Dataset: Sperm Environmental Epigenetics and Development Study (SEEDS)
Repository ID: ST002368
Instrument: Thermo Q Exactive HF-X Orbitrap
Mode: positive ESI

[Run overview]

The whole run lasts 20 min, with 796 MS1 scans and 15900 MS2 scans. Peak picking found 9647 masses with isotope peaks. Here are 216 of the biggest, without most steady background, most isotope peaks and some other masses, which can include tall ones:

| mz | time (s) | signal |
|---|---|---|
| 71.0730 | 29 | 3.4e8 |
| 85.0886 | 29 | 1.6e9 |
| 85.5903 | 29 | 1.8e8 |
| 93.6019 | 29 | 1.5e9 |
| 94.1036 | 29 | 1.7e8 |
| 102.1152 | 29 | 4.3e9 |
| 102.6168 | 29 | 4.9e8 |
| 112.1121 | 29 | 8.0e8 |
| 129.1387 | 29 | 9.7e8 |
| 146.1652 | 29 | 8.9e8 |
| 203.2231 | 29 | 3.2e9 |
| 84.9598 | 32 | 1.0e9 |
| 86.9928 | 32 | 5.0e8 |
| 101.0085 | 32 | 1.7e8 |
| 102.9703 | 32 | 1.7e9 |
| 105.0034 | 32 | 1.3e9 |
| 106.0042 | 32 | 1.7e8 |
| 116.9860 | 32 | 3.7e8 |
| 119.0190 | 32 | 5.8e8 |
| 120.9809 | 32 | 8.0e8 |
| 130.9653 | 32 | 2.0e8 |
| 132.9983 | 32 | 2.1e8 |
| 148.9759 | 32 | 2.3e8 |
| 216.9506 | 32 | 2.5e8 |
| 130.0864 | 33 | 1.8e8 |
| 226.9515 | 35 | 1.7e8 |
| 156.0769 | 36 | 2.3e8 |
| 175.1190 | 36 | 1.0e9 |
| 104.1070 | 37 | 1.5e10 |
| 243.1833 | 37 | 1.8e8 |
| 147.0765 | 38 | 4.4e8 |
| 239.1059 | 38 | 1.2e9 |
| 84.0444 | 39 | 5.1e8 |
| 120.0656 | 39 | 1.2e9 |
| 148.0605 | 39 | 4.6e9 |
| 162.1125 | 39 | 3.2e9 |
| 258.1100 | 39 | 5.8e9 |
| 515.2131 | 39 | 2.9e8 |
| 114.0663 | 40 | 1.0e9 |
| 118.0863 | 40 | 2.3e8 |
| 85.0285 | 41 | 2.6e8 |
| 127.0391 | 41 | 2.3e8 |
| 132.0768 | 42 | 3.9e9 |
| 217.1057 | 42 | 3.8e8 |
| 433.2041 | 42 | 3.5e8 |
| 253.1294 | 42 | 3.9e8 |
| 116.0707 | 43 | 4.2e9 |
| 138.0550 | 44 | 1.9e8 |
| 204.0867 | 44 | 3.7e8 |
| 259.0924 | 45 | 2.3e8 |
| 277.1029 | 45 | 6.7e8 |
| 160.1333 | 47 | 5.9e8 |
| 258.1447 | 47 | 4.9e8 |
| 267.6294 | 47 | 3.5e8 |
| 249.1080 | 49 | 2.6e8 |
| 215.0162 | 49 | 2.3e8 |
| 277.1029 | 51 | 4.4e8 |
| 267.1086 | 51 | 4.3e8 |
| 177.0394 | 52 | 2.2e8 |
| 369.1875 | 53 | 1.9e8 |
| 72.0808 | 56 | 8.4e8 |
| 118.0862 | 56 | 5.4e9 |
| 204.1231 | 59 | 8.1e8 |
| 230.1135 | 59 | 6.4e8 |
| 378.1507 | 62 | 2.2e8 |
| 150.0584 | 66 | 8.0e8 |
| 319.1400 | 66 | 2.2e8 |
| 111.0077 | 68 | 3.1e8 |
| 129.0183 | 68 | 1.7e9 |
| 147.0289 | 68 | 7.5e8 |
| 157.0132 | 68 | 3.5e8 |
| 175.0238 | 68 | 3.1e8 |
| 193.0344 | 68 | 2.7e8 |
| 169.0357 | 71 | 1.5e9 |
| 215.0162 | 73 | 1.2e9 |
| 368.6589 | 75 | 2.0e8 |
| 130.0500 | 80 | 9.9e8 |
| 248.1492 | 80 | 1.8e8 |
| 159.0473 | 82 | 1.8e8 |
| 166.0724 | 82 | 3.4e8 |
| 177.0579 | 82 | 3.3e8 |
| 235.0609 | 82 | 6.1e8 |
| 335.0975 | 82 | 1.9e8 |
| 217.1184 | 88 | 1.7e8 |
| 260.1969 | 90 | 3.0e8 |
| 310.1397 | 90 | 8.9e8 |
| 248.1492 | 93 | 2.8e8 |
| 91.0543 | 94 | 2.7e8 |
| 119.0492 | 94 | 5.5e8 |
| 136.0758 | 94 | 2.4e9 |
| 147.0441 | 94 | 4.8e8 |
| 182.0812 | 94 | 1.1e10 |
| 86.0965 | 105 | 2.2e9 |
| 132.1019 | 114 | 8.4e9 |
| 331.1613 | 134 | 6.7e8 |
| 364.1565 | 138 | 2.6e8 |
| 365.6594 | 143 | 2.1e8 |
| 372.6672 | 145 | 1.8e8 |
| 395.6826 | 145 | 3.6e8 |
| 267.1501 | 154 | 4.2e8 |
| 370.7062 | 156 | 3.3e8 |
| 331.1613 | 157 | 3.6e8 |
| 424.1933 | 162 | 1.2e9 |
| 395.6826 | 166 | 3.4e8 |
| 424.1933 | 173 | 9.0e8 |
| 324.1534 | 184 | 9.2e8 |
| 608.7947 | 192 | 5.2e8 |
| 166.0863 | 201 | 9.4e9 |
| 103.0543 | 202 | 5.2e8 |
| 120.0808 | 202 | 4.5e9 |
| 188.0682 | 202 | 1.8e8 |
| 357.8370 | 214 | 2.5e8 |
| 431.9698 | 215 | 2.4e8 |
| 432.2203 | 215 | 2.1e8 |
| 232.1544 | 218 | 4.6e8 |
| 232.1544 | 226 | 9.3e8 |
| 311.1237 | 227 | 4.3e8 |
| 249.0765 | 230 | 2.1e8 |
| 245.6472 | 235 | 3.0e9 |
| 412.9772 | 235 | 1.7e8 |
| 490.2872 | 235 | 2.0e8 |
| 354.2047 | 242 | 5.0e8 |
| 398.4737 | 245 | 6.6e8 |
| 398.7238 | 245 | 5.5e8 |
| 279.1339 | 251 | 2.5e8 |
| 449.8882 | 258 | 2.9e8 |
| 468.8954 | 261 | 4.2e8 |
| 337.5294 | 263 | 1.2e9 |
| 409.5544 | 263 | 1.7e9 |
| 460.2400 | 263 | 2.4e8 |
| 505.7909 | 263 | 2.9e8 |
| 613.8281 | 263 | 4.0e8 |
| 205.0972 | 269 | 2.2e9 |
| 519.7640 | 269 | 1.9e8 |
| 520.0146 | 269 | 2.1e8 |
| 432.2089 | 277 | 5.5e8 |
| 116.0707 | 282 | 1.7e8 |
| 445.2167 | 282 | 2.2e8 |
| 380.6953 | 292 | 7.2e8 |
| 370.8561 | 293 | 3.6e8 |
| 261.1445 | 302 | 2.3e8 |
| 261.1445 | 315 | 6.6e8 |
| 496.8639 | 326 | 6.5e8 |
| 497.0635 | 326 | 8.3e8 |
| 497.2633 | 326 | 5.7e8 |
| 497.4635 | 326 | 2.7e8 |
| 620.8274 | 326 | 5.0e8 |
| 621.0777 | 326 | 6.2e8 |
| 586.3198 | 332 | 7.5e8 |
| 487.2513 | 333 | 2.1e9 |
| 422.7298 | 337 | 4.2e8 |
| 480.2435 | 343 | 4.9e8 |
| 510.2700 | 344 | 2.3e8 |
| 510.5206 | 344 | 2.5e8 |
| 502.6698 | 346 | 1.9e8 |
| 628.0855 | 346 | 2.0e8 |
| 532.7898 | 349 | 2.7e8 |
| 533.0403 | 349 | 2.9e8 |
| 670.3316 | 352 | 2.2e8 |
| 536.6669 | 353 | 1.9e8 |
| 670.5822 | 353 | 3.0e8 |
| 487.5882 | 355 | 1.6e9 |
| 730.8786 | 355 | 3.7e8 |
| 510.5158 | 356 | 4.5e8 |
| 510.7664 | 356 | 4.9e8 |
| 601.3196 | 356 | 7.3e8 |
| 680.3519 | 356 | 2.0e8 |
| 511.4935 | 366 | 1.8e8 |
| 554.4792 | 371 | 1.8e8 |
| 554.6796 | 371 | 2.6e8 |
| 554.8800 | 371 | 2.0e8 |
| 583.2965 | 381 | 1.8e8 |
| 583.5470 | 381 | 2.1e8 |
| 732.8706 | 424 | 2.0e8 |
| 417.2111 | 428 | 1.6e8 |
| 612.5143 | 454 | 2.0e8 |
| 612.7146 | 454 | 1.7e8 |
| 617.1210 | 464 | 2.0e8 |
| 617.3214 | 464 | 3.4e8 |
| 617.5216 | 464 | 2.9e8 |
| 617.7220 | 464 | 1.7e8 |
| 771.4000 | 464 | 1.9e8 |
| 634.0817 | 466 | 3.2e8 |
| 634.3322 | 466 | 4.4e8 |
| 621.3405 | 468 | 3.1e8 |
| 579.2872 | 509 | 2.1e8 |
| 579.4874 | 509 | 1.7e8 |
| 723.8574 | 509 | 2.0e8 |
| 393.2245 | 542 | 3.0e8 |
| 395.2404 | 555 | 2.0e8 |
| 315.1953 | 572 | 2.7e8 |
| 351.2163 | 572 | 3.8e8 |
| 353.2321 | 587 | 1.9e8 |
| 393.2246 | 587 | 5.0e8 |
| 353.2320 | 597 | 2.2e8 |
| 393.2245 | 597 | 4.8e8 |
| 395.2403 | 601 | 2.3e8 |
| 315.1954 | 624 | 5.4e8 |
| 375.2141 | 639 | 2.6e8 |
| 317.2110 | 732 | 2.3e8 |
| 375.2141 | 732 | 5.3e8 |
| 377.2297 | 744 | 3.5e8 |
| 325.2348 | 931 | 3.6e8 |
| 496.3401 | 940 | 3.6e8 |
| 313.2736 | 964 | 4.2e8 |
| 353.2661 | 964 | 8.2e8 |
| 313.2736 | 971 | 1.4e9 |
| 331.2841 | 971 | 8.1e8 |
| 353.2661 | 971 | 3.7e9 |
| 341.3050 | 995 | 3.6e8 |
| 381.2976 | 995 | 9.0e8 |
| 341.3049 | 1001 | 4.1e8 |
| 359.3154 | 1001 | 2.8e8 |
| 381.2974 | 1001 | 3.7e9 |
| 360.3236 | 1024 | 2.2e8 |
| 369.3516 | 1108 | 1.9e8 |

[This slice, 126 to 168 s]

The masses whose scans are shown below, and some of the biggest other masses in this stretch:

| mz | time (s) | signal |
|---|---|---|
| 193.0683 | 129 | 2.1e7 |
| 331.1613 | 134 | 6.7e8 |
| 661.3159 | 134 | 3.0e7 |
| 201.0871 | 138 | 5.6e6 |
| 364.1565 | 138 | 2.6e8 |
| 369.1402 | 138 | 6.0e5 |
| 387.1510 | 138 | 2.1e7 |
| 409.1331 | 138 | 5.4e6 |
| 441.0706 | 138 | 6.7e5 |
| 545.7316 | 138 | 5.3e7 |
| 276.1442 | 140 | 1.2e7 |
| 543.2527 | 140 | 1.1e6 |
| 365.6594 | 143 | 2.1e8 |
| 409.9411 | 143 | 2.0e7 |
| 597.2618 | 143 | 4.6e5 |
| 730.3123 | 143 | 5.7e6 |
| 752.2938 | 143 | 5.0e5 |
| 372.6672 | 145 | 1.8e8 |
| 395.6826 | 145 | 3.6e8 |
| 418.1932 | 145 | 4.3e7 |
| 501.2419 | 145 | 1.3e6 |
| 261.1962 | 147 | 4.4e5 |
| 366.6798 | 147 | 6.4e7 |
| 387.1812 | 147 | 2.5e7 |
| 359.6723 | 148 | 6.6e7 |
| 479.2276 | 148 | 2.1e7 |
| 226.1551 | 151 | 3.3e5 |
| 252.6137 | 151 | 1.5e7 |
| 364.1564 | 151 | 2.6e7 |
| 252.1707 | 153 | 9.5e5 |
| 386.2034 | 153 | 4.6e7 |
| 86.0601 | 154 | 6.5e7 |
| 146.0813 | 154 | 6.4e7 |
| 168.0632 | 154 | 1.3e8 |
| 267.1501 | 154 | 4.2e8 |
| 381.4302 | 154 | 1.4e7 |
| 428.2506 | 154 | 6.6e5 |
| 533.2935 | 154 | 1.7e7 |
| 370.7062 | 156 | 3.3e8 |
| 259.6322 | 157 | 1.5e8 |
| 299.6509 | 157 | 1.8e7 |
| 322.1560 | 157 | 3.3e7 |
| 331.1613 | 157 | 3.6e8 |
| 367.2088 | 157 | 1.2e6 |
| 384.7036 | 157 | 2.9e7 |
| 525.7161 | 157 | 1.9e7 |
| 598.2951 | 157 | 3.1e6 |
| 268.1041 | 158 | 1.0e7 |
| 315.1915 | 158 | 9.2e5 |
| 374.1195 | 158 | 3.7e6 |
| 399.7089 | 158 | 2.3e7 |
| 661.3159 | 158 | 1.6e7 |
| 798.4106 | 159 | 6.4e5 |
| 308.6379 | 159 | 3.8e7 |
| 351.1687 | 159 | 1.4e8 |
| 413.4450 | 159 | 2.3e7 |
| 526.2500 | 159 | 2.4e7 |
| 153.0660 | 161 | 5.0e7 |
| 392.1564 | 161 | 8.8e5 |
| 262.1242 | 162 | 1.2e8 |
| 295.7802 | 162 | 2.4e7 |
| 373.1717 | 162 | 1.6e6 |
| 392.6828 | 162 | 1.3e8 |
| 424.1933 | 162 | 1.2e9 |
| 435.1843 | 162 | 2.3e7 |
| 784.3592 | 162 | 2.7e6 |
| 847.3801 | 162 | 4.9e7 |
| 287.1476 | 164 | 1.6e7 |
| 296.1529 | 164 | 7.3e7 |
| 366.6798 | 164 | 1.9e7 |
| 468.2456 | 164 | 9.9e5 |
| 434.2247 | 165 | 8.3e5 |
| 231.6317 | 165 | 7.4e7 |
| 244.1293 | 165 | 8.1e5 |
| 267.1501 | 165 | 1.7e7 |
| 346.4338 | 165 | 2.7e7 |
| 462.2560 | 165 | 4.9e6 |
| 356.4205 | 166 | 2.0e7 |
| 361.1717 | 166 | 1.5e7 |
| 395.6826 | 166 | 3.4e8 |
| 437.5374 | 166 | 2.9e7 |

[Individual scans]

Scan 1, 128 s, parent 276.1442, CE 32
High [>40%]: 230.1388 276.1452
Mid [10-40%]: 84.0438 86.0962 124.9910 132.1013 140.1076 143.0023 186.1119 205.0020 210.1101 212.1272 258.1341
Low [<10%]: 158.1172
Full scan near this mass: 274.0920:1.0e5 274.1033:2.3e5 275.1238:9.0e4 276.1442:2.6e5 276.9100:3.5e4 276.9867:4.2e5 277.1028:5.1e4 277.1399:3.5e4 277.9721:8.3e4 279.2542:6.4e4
Ion formula C12H22NO6+; adduct and structure open.
Peaks:
- 276.1452 = C12H22NO6+ (precursor)
- 258.1341 = C12H20NO5+ (H2O lost)
- 230.1388 = C11H20NO4+ (CH2O2 lost)
- 186.1119 = C9H16NO3+ (C3H6O3 lost)
- 158.1172 = C8H16NO2+
- 140.1076 = C8H14NO+
- 132.1013 = C6H14NO2+
- 86.0962 = C5H12N+
- 84.0438 = C4H6NO+

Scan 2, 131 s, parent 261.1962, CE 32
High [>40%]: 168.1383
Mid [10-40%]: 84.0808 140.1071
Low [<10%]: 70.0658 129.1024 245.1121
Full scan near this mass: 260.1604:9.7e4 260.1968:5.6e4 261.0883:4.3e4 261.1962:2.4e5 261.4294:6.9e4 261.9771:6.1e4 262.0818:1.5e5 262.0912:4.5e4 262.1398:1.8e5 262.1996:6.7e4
Best ion formula, uncertain: C16H25N2O+.
Peaks:
- 168.1383 = C10H18NO+ (C6H7N lost)
- 140.1071 = C8H14NO+
- 129.1024 = C6H13N2O+
- 84.0808 = C5H10N+
- 70.0658 = C4H8N+

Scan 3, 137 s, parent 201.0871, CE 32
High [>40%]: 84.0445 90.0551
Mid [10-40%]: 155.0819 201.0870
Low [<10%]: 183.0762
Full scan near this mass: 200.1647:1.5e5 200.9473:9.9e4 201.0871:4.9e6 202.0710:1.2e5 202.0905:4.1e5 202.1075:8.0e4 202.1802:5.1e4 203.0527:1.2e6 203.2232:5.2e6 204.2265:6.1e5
Ion formula C8H13N2O4+; adduct and structure open. Likely class: Carboxylic acids and derivatives.
Peaks:
- 201.0870 = C8H13N2O4+ (precursor)
- 183.0762 = C8H11N2O3+ (H2O lost)
- 155.0819 = C7H11N2O2+ (CH2O2 lost)
- 90.0551 = C3H8NO2+
- 84.0445 = C4H6NO+

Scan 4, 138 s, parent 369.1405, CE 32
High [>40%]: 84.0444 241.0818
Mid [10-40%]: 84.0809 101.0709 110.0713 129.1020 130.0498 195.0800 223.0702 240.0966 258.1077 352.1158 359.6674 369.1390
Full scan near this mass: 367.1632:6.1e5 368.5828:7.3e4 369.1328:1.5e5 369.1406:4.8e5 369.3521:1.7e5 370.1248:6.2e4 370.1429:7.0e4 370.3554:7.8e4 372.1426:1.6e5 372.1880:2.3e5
Best ion formula, uncertain: C15H21N4O7+.
Peaks:
- 369.1390 = C15H21N4O7+ (precursor)
- 241.0818 = C10H13N2O5+
- 130.0498 = C5H8NO3+
- 129.1020 = C6H13N2O+
- 110.0713 = C5H8N3+
- 101.0709 = C4H9N2O+
- 84.0809 = C5H10N+
- 84.0444 = C4H6NO+

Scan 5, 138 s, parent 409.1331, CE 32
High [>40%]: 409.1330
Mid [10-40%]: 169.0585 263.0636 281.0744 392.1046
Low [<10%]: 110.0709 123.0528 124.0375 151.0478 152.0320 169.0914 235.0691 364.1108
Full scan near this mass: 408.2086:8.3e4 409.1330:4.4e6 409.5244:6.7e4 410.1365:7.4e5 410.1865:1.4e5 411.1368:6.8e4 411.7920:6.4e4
C15H22N4NaO8+; most likely C15H22N4O8 as [M+Na]+. No structure assigned.
Candidates for C15H22N4O8 [M+Na]+, with the chance of each:
- 19% NC(=O)CCC(NC(=O)C(CCC(=O)O)NC(=O)C1CCC(=O)N1)C(=O)O (in silico)
- 81% not listed
Peaks:
- 409.1330 = C15H22N4NaO8+ (precursor)
- 364.1108 = C14H19N3NaO7+ (CH3NO lost)
- 281.0744 = C10H14N2NaO6+
- 263.0636 = C10H12N2NaO5+
- 235.0691 = C9H12N2NaO4+
- 169.0585 = C5H10N2NaO3+
- 152.0320 = C5H7NNaO3+
- 151.0478 = C5H8N2NaO2+
- 124.0375 = C4H7NNaO2+
- 123.0528 = C4H8N2NaO+
- 110.0709 = C5H8N3+

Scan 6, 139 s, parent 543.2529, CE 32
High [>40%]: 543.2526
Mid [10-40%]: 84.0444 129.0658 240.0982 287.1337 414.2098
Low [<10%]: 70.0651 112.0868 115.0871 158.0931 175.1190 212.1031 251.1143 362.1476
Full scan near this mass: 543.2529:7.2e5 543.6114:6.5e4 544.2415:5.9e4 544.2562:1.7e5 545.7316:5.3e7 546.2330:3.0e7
C21H35N8O9+; most likely C21H34N8O9 as [M+H]+. No structure assigned. Likely class: Polypeptides.
Candidates for C21H34N8O9 [M+H]+, with the chance of each:
- 22% N=C(N)NCCCC(NC(=O)C(CCC(N)=O)NC(=O)C1CCC(=O)N1)C(=O)NC(CCC(=O)O)C(=O)O (in silico)
- 78% not listed
Peaks:
- 543.2526 = C21H35N8O9+ (precursor)
- 414.2098 = C16H28N7O6+
- 287.1337 = C10H23O9+
- 251.1143 = C11H15N4O3+
- 240.0982 = C10H14N3O4+
- 212.1031 = C9H14N3O3+
- 175.1190 = C6H15N4O2+
- 158.0931 = C6H12N3O2+
- 129.0658 = C5H9N2O2+
- 115.0871 = C5H11N2O+
- 112.0868 = C5H10N3+
- 84.0444 = C4H6NO+
- 70.0651 = C4H8N+

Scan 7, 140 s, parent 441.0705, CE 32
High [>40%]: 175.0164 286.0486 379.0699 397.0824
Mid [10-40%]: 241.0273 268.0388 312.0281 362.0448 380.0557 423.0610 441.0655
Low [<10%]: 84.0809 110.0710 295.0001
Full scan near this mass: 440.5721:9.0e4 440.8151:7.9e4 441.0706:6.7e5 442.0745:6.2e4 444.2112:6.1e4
Best formula C14H10F2N8O7 as [M+H]+; not identified further.
Peaks:
- 423.0610 = C14H9F2N8O6+ (H2O lost)
- 397.0824 = C13H11F2N8O5+ (CO2 lost)
- 380.0557 = C13H8F2N7O5+ (CH3NO2 lost)
- 379.0699 = C13H9F2N8O4+ (CH2O3 lost)
- 362.0448 = C13H6F2N7O4+ (CH5NO3 lost)
- 286.0486 = C11H5FN7O2+
- 110.0710 = C5H8N3+

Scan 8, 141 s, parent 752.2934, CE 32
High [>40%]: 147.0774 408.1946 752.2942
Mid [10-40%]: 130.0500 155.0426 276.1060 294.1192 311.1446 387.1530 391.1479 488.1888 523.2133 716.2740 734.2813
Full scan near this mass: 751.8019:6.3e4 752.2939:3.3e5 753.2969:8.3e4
C27H43N11NaO13+; most likely C27H43N11O13 as [M+Na]+. No structure assigned. Likely class: Peptidomimetics. Another ion of the same compound would help confirm this.
Peaks:
- 752.2942 = C27H43N11NaO13+ (precursor)
- 734.2813 = C27H41N11NaO12+ (H2O lost)
- 130.0500 = C5H8NO3+

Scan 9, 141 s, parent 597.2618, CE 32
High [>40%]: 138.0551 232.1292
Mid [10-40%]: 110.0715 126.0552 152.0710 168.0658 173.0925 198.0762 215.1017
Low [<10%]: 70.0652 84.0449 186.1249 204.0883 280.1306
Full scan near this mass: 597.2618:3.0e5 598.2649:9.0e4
Fragments with one fitting formula: 173.0925 C7H13N2O3+, 168.0658 C8H10NO3+, 152.0710 C8H10NO2+, 138.0551 C7H8NO2+, 126.0552 C6H8NO2+, 110.0715 C5H8N3+, 84.0449 C4H6NO+, 70.0652 C4H8N+. No formula scored well. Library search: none.

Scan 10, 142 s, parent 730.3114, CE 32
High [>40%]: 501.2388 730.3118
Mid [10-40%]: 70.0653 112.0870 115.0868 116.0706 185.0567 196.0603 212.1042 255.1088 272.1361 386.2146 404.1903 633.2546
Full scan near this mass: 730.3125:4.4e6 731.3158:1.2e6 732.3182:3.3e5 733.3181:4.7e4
Appears at about the same time as scan 8, and together they fit one molecule, C27H43N11O13, as [M+Na]+ there and [M+H]+ here. So this ion is probably C27H44N11O13+.
Candidates for C27H43N11O13 [M+H]+, with the chance of each:
- 11% N=C(N)NCCCC(NC(=O)C(CC(=O)O)NC(=O)C(CC(=O)O)NC(=O)C(N)CC(N)=O)C(=O)NC(CC(N)=O)C(=O)N1CCCC1C(=O)O (in silico)
- 89% not listed
Peaks:
- 730.3118 = C27H44N11O13+ (precursor)
- 255.1088 = C10H15N4O4+
- 212.1042 = C11H16O4+•
- 196.0603 = C9H10NO4+
- 116.0706 = C5H10NO2+
- 115.0868 = C5H11N2O+
- 112.0870 = C5H10N3+
- 70.0653 = C4H8N+

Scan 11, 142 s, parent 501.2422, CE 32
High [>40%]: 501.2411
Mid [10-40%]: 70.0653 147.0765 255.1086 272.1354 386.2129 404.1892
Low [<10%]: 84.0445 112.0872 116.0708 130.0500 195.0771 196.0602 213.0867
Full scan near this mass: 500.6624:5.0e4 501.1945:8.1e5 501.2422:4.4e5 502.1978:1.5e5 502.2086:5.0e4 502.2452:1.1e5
C19H33N8O8+; most likely C19H32N8O8 as [M+H]+. No structure assigned. Likely class: Polypeptides.
Candidates for C19H32N8O8 [M+H]+, with the chance of each:
- 21% N=C(N)NCCCC(NC(=O)C(N)CC(=O)O)C(=O)NC(CC(N)=O)C(=O)N1CCCC1C(=O)O (in silico)
- 79% not listed
Peaks:
- 501.2411 = C19H33N8O8+ (precursor)
- 404.1892 = C14H26N7O7+ (C5H7NO lost)
- 272.1354 = C10H18N5O4+
- 213.0867 = C9H13N2O4+
- 196.0602 = C9H10NO4+
- 195.0771 = C9H11N2O3+
- 147.0765 = C5H11N2O3+
- 130.0500 = C5H8NO3+
- 116.0708 = C5H10NO2+
- 112.0872 = C5H10N3+
- 84.0445 = C4H6NO+
- 70.0653 = C4H8N+

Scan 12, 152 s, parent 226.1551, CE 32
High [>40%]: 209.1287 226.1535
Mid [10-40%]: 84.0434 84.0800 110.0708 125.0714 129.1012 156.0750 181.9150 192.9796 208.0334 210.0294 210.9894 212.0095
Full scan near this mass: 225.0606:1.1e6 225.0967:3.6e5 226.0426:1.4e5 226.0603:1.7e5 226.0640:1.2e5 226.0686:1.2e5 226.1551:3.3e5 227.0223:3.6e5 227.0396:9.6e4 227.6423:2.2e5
Best ion formula, uncertain: C11H20N3O2+. The spectrum may be mixed.

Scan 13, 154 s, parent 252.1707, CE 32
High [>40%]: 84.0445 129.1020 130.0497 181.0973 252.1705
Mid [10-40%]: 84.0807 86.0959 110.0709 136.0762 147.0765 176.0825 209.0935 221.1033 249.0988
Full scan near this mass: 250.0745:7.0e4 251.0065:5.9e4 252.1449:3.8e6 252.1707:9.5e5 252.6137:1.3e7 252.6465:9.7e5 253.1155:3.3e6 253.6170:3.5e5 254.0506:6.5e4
Fragments with one fitting formula: 136.0762 C8H10NO+, 129.1020 C6H13N2O+, 110.0709 C5H8N3+, 86.0959 C5H12N+, 84.0807 C5H10N+, 84.0445 C4H6NO+. No formula scored well. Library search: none. The spectrum may be mixed.

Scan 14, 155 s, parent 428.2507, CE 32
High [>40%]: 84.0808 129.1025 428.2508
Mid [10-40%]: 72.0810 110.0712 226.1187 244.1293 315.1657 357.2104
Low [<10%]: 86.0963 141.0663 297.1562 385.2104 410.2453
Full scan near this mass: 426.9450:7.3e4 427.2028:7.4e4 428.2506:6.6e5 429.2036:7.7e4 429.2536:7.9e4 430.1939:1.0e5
Best ion formula, uncertain: C19H34N5O6+.
Peaks:
- 428.2508 = C19H34N5O6+ (precursor)
- 315.1657 = C13H23N4O5+
- 297.1562 = C13H21N4O4+
- 244.1293 = C10H18N3O4+
- 226.1187 = C10H16N3O3+
- 141.0663 = C6H9N2O2+
- 129.1025 = C6H13N2O+
- 110.0712 = C5H8N3+
- 86.0963 = C5H12N+
- 84.0808 = C5H10N+
- 72.0810 = C4H10N+

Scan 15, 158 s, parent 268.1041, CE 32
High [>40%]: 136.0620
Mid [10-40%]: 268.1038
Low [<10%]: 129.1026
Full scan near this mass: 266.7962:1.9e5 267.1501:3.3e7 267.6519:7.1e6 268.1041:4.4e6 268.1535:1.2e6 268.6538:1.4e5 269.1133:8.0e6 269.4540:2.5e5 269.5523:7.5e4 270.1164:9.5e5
Ion formula C10H14N5O4+; adduct and structure open.
Candidates for C10H13N5O4 [M+H]+, with the chance of each:
- 12% 2-(hydroxymethyl)-5-(2-imino-1H-purin-9-yl)oxolane-3,4-diol, N=c1nc2c(c[nH]1)ncn2C1OC(CO)C(O)C1O
- 6% Adenosine, Nc1ncnc2c1ncn2C1OC(CO)C(O)C1O
- 5% 2-(6-aminopurin-9-yl)-5-methoxyoxolane-3,4-diol, COC1OC(n2cnc3c(N)ncnc32)C(O)C1O
- 77% not listed
Peaks:
- 268.1038 = C10H14N5O4+ (precursor)
- 136.0620 = C5H6N5+

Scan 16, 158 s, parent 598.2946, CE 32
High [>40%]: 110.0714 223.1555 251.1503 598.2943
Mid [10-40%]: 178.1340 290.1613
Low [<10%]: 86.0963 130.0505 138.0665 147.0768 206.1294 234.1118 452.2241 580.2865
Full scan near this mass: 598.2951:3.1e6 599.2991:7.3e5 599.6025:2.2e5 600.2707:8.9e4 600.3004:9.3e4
C24H40N9O9+; most likely C24H39N9O9 as [M+H]+. No structure assigned.
Peaks:
- 598.2943 = C24H40N9O9+ (precursor)
- 580.2865 = C24H38N9O8+ (H2O lost)
- 452.2241 = C19H30N7O6+
- 290.1613 = C14H20N5O2+
- 251.1503 = C12H19N4O2+
- 234.1118 = C13H16NO3+
- 223.1555 = C11H19N4O+
- 206.1294 = C11H16N3O+
- 178.1340 = C10H16N3+
- 147.0768 = C5H11N2O3+
- 138.0665 = C6H8N3O+
- 130.0505 = C5H8NO3+
- 110.0714 = C5H8N3+
- 86.0963 = C5H12N+

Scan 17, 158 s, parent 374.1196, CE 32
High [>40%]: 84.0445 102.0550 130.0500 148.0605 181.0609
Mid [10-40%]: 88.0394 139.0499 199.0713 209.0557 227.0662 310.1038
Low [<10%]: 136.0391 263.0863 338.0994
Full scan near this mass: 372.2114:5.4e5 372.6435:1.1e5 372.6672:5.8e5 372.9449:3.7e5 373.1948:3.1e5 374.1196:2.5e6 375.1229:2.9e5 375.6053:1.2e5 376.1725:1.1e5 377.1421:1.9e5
C14H20N3O9+; most likely C14H19N3O9 as [M+H]+. No structure assigned.
Candidates, with the chance of each:
- 13% O=C(O)CCC(NC(=O)C(CC(=O)O)NC(=O)C1CCC(=O)N1)C(=O)O as [M+H]+ (in silico)
- 7% Glu-Asp-Glu, NC(CCC(=O)O)C(=O)NC(CC(=O)O)C(=O)NC(CCC(=O)O)C(=O)O as [M+H-H2O]+
- 80% not listed
Peaks:
- 338.0994 = C14H16N3O7+ (2 H2O lost)
- 310.1038 = C13H16N3O6+ (CH2O2 + H2O lost)
- 227.0662 = C9H11N2O5+
- 209.0557 = C9H9N2O4+
- 199.0713 = C8H11N2O4+
- 181.0609 = C8H9N2O3+
- 148.0605 = C5H10NO4+
- 139.0499 = C6H7N2O2+
- 136.0391 = C7H6NO2+
- 130.0500 = C5H8NO3+
- 102.0550 = C4H8NO2+
- 88.0394 = C3H6NO2+
- 84.0445 = C4H6NO+

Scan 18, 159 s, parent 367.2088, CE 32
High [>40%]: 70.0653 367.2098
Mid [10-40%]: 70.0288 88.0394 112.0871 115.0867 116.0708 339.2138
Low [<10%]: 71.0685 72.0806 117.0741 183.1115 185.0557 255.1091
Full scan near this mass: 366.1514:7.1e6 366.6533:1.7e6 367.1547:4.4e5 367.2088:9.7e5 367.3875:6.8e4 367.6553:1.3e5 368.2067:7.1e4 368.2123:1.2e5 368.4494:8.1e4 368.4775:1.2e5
Best ion formula, uncertain: C16H27N6O4+. The spectrum may be mixed.
Peaks:
- 367.2098 = C16H27N6O4+ (precursor)
- 339.2138 = C15H27N6O3+ (CO lost)
- 255.1091 = C10H15N4O4+
- 185.0557 = C7H9N2O4+
- 116.0708 = C5H10NO2+
- 115.0867 = C5H11N2O+
- 112.0871 = C5H10N3+
- 88.0394 = C3H6NO2+
- 72.0806 = C4H10N+
- 70.0653 = C4H8N+
- 70.0288 = C3H4NO+

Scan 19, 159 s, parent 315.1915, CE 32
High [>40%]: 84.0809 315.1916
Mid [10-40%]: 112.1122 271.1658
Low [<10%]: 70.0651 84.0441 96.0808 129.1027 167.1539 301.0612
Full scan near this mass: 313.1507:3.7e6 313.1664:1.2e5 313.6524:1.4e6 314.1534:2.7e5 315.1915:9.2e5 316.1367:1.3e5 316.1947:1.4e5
C15H27N2O5+ fits the precursor's mass; [M+H]+ of C15H26N2O5. Structure not assigned.
Peaks:
- 315.1916 = C15H27N2O5+ (precursor)
- 271.1658 = C13H23N2O4+ (C2H4O lost)
- 167.1539 = C10H19N2+
- 129.1027 = C6H13N2O+
- 112.1122 = C7H14N+
- 96.0808 = C6H10N+
- 84.0809 = C5H10N+
- 84.0441 = C4H6NO+
- 70.0651 = C4H8N+

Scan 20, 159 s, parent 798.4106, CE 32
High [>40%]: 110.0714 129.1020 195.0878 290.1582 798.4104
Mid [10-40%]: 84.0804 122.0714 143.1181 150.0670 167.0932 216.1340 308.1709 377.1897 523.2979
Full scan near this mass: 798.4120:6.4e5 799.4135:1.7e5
Fragments with one fitting formula: 167.0932 C7H11N4O+, 143.1181 C7H15N2O+, 129.1020 C6H13N2O+, 122.0714 C6H8N3+, 110.0714 C5H8N3+, 84.0804 C5H10N+. No formula scored well. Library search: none.

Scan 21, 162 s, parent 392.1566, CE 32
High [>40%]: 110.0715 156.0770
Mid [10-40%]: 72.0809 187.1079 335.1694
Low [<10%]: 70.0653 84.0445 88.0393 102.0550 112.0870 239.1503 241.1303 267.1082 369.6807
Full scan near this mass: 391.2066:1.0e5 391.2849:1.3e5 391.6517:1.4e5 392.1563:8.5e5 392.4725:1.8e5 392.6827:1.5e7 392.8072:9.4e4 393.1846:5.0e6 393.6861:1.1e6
Fragments with one fitting formula: 156.0770 C6H10N3O2+, 112.0870 C5H10N3+, 110.0715 C5H8N3+, 102.0550 C4H8NO2+, 88.0393 C3H6NO2+, 84.0445 C4H6NO+, 72.0809 C4H10N+, 70.0653 C4H8N+. No formula scored well. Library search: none. The spectrum may be mixed.

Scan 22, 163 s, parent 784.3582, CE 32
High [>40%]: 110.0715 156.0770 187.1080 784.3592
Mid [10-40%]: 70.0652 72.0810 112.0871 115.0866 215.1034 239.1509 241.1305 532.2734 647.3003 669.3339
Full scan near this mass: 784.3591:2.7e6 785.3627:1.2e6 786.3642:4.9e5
C31H50N11O13+; most likely C31H49N11O13 as [M+H]+. No structure assigned.
Candidates for C31H49N11O13 [M+H]+, with the chance of each:
- 21% CC(C)C(NC(=O)C(N)CC(=O)O)C(=O)NC(CCCNC(=N)N)C(=O)NC(CCC(=O)O)C(=O)NC(CCC(=O)O)C(=O)NC(Cc1cnc[nH]1)C(=O)O (in silico)
- 79% not listed
Peaks:
- 784.3592 = C31H50N11O13+ (precursor)
- 647.3003 = C25H43N8O12+
- 241.1305 = C10H17N4O3+
- 239.1509 = C11H19N4O2+
- 187.1080 = C8H15N2O3+
- 156.0770 = C6H10N3O2+
- 115.0866 = C5H11N2O+
- 112.0871 = C5H10N3+
- 110.0715 = C5H8N3+
- 72.0810 = C4H10N+
- 70.0652 = C4H8N+

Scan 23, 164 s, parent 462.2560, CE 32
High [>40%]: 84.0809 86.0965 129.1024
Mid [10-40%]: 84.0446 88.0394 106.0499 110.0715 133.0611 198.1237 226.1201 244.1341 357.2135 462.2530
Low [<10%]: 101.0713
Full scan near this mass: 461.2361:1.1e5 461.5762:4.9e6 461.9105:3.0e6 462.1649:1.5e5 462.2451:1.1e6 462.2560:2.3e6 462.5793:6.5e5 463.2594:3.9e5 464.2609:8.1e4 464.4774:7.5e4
C19H36N5O8+; most likely C19H35N5O8 as [M+H]+. No structure assigned. Likely class: Polypeptides.
Peaks:
- 462.2530 = C19H36N5O8+ (precursor)
- 357.2135 = C16H29N4O5+
- 244.1341 = C15H18NO2+
- 226.1201 = C12H18O4+•
- 198.1237 = C9H16N3O2+
- 133.0611 = C4H9N2O3+
- 129.1024 = C6H13N2O+
- 110.0715 = C5H8N3+
- 106.0499 = C3H8NO3+
- 101.0713 = C4H9N2O+
- 88.0394 = C3H6NO2+
- 86.0965 = C5H12N+
- 84.0809 = C5H10N+
- 84.0446 = C4H6NO+

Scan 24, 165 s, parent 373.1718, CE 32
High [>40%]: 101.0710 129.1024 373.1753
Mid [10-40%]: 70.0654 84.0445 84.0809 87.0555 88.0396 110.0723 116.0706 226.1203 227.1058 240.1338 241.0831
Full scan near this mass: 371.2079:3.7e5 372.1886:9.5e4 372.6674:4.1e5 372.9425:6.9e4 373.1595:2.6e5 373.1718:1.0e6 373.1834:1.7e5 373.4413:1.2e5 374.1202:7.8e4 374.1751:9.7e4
Fragments with one fitting formula: 129.1024 C6H13N2O+, 116.0706 C5H10NO2+, 101.0710 C4H9N2O+, 88.0396 C3H6NO2+, 87.0555 C3H7N2O+, 84.0809 C5H10N+, 84.0445 C4H6NO+, 70.0654 C4H8N+. Ranked ion formulas (unconfirmed): C15H25N4O7+ 0.44. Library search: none. The spectrum may be mixed.

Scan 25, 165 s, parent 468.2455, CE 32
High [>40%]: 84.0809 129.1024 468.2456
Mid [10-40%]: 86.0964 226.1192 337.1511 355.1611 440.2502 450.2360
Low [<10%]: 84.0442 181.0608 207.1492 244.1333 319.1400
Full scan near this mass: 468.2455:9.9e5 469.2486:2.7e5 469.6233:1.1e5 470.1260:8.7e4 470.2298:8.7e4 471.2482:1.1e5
Ion formula C21H34N5O7+; adduct and structure open.
Peaks:
- 468.2456 = C21H34N5O7+ (precursor)
- 450.2360 = C21H32N5O6+ (H2O lost)
- 440.2502 = C20H34N5O6+ (CO lost)
- 355.1611 = C15H23N4O6+
- 337.1511 = C15H21N4O5+
- 319.1400 = C15H19N4O4+
- 244.1333 = C15H18NO2+
- 226.1192 = C10H16N3O3+
- 207.1492 = C12H19N2O+
- 181.0608 = C8H9N2O3+
- 129.1024 = C6H13N2O+
- 86.0964 = C5H12N+
- 84.0809 = C5H10N+
- 84.0442 = C4H6NO+

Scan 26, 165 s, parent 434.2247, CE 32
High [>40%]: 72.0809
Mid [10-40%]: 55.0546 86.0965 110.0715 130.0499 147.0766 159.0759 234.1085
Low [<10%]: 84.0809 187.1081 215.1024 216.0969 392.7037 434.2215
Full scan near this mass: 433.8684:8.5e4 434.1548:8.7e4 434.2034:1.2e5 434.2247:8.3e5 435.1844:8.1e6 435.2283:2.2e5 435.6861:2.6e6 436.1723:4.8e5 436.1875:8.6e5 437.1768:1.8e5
C17H32N5O8+; most likely C17H31N5O8 as [M+H]+. No structure assigned. This scan alone may not settle the call.
Candidates for C17H31N5O8 [M+H]+, with the chance of each:
- 7% CCC(C)C(NC(=O)C(N)CO)C(=O)NC(CO)C(=O)NC(CCC(N)=O)C(=O)O (in silico)
- 6% CC(C)CC(NC(=O)C(N)CO)C(=O)NC(CO)C(=O)NC(CCC(N)=O)C(=O)O (in silico)
- 87% not listed
Peaks:
- 434.2215 = C17H32N5O8+ (precursor)
- 234.1085 = C8H16N3O5+
- 215.1024 = C9H15N2O4+
- 187.1081 = C8H15N2O3+
- 159.0759 = C6H11N2O3+
- 147.0766 = C5H11N2O3+
- 130.0499 = C5H8NO3+
- 110.0715 = C5H8N3+
- 86.0965 = C5H12N+
- 84.0809 = C5H10N+
- 72.0809 = C4H10N+
- 55.0546 = C4H7+

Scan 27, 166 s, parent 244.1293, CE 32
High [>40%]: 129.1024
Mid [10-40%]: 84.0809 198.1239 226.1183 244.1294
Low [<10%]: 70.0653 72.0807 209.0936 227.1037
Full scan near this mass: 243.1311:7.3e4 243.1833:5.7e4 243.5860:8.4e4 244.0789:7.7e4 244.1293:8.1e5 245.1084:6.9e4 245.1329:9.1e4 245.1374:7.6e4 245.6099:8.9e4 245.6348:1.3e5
Ion formula C10H18N3O4+; adduct and structure open.
Peaks:
- 244.1294 = C10H18N3O4+ (precursor)
- 227.1037 = C10H15N2O4+ (NH3 lost)
- 226.1183 = C10H16N3O3+ (H2O lost)
- 198.1239 = C9H16N3O2+ (CH2O2 lost)
- 129.1024 = C6H13N2O+
- 84.0809 = C5H10N+
- 72.0807 = C4H10N+
- 70.0653 = C4H8N+

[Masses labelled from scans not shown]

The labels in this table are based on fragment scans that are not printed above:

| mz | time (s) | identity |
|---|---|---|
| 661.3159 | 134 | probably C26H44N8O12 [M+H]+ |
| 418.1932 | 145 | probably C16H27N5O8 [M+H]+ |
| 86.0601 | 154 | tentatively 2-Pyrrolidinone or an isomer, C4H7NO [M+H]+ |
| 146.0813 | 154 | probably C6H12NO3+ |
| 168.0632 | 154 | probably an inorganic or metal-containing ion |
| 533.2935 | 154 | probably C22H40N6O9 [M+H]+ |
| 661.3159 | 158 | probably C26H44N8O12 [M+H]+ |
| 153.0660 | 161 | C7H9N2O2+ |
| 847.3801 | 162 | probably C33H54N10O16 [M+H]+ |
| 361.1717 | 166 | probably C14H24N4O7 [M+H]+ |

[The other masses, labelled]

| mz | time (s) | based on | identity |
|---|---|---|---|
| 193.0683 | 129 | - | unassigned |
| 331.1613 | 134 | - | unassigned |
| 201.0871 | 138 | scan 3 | C8H13N2O4+ |
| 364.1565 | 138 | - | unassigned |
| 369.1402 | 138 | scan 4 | tentatively C15H21N4O7+ |
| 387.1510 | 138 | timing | probably [M+H]+ of the molecule that gives 409.1331 (C15H22N4O8) |
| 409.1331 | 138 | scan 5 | probably C15H22N4O8 [M+Na]+ |
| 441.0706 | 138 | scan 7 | probably C14H10F2N8O7 [M+H]+ |
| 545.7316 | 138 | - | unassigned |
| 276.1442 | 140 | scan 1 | C12H22NO6+ |
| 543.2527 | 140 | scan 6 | probably C21H34N8O9 [M+H]+ |
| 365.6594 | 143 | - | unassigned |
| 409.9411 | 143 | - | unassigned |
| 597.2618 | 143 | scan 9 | unassigned |
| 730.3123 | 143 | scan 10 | probably C27H43N11O13 [M+H]+ |
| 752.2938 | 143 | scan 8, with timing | probably [M+Na]+ of the molecule that gives 730.3123 (C27H43N11O13) |
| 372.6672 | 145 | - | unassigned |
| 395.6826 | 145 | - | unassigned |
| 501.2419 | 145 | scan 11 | probably C19H32N8O8 [M+H]+ |
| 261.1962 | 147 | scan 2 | tentatively C16H25N2O+ |
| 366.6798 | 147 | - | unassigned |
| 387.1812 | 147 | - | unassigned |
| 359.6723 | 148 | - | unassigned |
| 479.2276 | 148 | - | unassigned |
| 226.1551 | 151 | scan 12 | tentatively C11H20N3O2+ (the spectrum may be mixed) |
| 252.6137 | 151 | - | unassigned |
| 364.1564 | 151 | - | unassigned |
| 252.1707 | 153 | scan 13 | unassigned |
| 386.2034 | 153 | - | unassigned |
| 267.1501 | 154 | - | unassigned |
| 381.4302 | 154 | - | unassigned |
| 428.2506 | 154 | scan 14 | tentatively C19H34N5O6+ |
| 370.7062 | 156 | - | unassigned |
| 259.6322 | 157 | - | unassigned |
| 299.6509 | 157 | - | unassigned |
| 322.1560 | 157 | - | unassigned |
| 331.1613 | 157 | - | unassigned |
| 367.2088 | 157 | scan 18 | tentatively C16H27N6O4+ (the spectrum may be mixed) |
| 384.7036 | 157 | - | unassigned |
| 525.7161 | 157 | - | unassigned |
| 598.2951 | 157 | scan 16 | probably C24H39N9O9 [M+H]+ |
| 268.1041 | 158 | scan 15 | C10H14N5O4+ |
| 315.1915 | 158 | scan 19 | probably C15H26N2O5 [M+H]+ |
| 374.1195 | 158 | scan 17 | probably C14H19N3O9 [M+H]+ |
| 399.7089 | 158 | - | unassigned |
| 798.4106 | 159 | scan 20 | unassigned |
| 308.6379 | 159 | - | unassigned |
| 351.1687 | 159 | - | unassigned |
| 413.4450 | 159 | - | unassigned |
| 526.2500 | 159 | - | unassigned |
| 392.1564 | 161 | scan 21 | unassigned |
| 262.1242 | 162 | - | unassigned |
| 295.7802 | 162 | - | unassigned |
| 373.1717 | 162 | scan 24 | unassigned |
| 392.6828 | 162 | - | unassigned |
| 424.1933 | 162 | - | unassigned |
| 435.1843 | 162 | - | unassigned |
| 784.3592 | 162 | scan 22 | probably C31H49N11O13 [M+H]+ |
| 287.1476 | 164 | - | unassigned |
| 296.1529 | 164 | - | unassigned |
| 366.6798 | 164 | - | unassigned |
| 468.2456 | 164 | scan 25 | C21H34N5O7+ |
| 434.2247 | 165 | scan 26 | probably C17H31N5O8 [M+H]+ |
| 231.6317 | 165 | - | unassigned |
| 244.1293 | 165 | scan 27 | C10H18N3O4+ |
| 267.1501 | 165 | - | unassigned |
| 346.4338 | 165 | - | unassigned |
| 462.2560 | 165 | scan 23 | probably C19H35N5O8 [M+H]+ |
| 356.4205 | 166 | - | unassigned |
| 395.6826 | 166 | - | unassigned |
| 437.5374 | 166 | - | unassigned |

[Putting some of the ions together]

- At 138 s, 2 masses probably come from one molecule, C15H22N4O8: 409.1331 [M+Na]+ and 387.1510 [M+H]+.
- At 143 s, 2 masses probably come from one molecule, C27H43N11O13: 730.3123 [M+H]+ and 752.2938 [M+Na]+.